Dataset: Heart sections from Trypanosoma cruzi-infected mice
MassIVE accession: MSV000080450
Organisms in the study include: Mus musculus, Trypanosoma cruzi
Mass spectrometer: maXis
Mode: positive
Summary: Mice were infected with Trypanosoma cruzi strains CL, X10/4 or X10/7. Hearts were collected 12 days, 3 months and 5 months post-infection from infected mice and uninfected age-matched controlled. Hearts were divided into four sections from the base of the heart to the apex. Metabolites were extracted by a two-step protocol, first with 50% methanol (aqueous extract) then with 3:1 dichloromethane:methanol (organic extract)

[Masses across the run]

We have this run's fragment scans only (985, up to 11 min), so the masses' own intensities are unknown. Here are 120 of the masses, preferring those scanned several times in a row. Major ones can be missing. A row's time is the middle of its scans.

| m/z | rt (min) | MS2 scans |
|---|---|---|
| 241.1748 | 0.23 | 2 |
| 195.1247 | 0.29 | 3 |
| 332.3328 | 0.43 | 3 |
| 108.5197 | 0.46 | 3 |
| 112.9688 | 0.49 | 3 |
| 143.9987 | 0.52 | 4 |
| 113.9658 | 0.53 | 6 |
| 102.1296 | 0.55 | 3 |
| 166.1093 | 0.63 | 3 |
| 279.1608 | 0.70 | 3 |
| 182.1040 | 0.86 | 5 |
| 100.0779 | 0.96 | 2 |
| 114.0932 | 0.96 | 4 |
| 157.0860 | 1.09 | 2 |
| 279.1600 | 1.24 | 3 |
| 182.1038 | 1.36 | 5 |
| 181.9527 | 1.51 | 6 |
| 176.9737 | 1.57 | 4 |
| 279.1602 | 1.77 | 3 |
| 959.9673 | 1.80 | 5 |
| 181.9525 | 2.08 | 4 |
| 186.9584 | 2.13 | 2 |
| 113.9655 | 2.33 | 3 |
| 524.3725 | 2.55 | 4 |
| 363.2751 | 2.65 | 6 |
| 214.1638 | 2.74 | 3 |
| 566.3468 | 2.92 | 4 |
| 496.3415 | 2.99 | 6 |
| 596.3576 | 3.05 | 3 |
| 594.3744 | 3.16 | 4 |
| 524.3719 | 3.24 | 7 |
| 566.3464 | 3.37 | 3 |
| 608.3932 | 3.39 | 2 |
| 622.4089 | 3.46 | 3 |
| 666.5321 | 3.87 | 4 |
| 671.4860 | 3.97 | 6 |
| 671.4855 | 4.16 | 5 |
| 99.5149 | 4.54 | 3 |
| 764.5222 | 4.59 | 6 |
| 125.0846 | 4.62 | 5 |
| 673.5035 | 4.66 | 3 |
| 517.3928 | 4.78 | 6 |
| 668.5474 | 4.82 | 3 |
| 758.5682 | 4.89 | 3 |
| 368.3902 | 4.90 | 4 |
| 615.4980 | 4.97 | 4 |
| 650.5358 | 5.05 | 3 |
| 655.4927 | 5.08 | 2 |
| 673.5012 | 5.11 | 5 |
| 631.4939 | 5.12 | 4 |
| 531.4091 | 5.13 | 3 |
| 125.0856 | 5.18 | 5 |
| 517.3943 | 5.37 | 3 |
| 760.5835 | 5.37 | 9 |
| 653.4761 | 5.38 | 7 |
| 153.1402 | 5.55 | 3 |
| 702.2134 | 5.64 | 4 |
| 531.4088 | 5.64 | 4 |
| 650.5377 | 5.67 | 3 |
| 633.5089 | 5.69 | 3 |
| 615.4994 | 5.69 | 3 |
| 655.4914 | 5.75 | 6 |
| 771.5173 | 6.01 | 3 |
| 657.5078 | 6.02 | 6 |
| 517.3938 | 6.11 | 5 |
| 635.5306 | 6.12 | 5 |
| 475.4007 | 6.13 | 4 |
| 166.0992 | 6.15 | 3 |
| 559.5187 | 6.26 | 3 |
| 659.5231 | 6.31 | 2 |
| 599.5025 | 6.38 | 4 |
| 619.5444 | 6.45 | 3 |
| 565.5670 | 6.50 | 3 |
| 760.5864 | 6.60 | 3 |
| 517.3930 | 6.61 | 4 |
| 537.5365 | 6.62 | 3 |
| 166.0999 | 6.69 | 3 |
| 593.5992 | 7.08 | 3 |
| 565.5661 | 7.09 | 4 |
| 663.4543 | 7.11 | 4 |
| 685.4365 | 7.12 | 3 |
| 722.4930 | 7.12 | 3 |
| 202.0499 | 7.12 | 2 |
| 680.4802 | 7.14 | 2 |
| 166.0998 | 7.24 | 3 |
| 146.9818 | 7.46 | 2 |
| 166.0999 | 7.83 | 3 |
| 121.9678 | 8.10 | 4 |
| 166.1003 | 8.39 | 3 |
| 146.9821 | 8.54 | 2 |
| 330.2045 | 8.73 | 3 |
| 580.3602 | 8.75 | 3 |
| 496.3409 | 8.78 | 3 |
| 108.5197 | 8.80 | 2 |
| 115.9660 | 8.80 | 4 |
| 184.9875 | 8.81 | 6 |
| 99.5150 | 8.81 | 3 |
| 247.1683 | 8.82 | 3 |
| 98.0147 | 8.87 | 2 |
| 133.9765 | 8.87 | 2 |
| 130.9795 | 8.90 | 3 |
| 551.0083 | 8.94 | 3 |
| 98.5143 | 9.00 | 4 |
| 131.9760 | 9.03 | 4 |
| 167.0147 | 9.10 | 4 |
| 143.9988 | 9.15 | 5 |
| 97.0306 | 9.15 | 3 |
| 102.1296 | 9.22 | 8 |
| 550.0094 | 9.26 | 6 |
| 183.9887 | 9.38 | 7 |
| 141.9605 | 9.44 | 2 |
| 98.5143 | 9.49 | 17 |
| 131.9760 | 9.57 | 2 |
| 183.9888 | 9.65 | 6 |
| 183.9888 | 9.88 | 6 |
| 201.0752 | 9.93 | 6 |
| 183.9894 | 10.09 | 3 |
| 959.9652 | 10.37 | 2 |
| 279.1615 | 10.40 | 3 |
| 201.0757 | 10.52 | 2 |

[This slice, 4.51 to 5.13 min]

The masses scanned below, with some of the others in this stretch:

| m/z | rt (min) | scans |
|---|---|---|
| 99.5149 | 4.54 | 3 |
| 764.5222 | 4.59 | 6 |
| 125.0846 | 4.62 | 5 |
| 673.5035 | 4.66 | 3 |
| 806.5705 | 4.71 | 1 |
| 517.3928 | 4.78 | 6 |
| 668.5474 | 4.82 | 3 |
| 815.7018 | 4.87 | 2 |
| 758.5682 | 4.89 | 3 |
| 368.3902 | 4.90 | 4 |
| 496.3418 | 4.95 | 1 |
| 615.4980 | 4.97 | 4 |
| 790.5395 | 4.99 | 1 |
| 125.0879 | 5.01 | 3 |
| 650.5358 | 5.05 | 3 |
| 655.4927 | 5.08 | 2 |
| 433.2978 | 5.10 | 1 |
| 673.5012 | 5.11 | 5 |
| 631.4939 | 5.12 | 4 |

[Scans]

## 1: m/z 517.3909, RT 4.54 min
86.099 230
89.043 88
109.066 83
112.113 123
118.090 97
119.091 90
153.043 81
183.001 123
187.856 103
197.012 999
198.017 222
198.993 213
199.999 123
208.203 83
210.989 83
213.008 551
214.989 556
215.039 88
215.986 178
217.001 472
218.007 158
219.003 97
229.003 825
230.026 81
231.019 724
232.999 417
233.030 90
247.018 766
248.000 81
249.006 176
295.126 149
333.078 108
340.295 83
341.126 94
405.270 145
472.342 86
Low-mass fragments fit 112.113 C7H14N+.

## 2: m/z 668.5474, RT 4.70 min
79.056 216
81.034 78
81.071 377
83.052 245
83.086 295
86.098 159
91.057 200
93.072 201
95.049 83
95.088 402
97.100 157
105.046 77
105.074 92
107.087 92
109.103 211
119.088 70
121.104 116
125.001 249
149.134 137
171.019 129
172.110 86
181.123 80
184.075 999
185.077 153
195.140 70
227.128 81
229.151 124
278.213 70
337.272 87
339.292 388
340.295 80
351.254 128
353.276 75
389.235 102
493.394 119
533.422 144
Low-mass fragments fit 107.087 C8H11+, 97.100 C7H13+, 83.086 C6H11+, 81.071 C6H9+.

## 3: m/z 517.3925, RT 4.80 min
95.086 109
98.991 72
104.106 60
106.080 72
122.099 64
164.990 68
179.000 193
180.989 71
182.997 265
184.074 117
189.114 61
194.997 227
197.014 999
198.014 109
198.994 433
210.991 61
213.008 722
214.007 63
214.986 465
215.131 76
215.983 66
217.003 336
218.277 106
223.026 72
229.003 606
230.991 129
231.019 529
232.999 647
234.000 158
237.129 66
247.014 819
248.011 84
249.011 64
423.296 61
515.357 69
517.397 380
Low-mass fragments fit 104.106 C5H14NO+, 95.086 C7H11+.

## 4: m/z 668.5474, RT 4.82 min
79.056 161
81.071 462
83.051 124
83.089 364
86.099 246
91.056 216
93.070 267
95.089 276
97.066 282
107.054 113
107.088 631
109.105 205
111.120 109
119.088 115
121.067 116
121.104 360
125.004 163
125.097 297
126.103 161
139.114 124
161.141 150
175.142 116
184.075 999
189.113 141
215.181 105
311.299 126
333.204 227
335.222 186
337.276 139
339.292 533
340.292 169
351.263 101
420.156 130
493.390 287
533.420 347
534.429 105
Low-mass fragments fit 161.141 C6H17N4O+, 93.070 C7H9+, 81.071 C6H9+, 79.056 C6H7+.

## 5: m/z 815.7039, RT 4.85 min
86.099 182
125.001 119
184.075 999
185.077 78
SM 42:1;O2, C47H95N2O6P, [M+H]+; sphingomyelin by its class-specific fragments.
Fragment ions: 125.001 C2H6O4P+

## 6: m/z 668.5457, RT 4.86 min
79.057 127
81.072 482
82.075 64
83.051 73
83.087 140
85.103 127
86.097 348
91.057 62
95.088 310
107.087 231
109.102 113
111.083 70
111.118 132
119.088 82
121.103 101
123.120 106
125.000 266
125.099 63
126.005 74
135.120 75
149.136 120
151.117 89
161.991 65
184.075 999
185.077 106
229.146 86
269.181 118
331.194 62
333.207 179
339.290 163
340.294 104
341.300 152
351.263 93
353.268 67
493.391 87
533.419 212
Low-mass fragments fit 111.118 C8H15+, 109.102 C8H13+, 107.087 C8H11+, 86.097 C5H12N+, 85.103 C6H13+.

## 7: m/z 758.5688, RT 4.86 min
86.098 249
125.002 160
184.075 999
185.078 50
Fragments are those of a phosphatidylcholine. Mass fits PC 34:2, C42H80NO8P, as [M+H]+.

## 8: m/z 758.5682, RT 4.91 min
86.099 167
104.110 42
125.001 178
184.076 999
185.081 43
Level 3: PC 34:2 | C42H80NO8P | [M+H]+. Sum composition; the individual chains are not resolved.
Fragment ions: 125.001 C2H6O4P+ | 184.076 C12H10NO+

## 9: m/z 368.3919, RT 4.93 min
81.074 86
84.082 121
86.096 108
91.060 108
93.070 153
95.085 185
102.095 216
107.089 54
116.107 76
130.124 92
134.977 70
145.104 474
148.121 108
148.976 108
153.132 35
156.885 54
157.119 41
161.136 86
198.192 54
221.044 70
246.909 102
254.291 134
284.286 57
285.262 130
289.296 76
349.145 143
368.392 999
Low-mass fragments fit 130.124 C7H16NO+, 93.070 C7H9+, 86.096 C5H12N+, 84.082 C5H10N+. Possible markers: 86.096 (leucine or isoleucine immonium), 84.082 (lysine or pipecolate immonium).

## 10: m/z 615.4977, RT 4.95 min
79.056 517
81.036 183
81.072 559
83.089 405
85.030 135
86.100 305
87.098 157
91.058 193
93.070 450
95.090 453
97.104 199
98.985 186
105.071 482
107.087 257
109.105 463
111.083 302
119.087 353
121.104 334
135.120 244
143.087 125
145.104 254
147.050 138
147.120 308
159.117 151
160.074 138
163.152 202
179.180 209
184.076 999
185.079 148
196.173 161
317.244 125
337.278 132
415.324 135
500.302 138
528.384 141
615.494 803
Low-mass fragments fit 159.117 C12H15+, 85.030 C4H5O2+, 79.056 C6H7+.

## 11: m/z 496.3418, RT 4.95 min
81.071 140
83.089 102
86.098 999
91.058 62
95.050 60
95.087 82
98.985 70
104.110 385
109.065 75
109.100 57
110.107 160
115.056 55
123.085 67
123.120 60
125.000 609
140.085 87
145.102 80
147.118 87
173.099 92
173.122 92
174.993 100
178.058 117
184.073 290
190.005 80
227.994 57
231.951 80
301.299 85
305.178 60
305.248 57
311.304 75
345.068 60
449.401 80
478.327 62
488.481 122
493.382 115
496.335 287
Ion formula C24H51NO7P+; adduct and structure open. Some main peaks are unassigned, so the spectrum may be mixed.

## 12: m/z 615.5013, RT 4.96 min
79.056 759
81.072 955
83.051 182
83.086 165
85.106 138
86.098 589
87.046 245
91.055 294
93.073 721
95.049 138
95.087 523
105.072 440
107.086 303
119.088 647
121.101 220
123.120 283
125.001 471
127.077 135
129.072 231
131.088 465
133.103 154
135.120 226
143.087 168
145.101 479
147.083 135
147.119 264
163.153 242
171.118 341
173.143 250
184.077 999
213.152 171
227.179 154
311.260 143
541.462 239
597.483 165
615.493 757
Low-mass fragments fit 127.077 C7H11O2+, 107.086 C8H11+, 95.087 C7H11+, 91.055 C7H7+, 83.086 C6H11+, 83.051 C5H7O+. Possible markers: 91.055 (benzyl or tropylium).

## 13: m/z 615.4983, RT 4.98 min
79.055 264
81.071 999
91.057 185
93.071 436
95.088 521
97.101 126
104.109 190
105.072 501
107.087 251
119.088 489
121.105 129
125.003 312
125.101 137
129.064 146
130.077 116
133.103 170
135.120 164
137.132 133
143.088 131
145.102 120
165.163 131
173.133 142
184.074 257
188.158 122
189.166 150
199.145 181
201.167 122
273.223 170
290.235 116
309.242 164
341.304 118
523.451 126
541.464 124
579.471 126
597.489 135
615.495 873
Neutral losses: H2O to 597.489. Low-mass fragments fit 145.102 C11H13+, 107.087 C8H11+, 97.101 C7H13+, 93.071 C7H9+, 81.071 C6H9+, 79.055 C6H7+.

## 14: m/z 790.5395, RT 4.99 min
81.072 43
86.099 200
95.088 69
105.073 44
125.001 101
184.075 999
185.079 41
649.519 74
Tentative composition C45H77NO8P+.
Fragment ions: 125.001 C2H6O4P+ | 649.519 C43H69O4+

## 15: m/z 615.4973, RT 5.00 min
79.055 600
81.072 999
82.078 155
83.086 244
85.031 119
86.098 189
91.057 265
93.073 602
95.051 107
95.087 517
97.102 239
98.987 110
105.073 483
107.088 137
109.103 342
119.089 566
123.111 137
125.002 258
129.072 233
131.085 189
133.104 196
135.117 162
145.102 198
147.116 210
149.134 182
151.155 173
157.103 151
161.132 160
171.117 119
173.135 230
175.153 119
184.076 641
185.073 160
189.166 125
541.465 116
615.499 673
Low-mass fragments fit 149.134 C11H17+, 145.102 C11H13+, 109.103 C8H13+, 97.102 C7H13+, 95.087 C7H11+, 86.098 C5H12N+, 83.086 C6H11+, 79.055 C6H7+.

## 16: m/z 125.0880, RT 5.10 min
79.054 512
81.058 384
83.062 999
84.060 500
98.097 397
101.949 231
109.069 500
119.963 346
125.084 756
Unknown.

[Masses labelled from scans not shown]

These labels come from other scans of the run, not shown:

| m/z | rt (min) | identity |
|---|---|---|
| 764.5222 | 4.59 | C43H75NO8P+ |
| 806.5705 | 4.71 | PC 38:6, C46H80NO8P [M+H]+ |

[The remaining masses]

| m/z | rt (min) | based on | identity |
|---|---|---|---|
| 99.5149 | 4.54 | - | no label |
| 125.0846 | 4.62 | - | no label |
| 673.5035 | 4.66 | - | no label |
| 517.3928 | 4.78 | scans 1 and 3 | no label |
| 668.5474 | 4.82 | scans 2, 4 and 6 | no label |
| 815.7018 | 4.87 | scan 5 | SM 42:1;O2, C47H95N2O6P [M+H]+ |
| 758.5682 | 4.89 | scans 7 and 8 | PC 34:2, C42H80NO8P [M+H]+ |
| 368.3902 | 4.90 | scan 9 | no label |
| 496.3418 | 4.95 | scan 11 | probably C24H51NO7P+ (the spectrum may be mixed) |
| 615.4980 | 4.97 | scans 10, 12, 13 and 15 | no label |
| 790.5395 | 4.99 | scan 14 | tentatively C45H77NO8P+ |
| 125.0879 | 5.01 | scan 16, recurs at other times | no label (perhaps background, or a peak's tail) |
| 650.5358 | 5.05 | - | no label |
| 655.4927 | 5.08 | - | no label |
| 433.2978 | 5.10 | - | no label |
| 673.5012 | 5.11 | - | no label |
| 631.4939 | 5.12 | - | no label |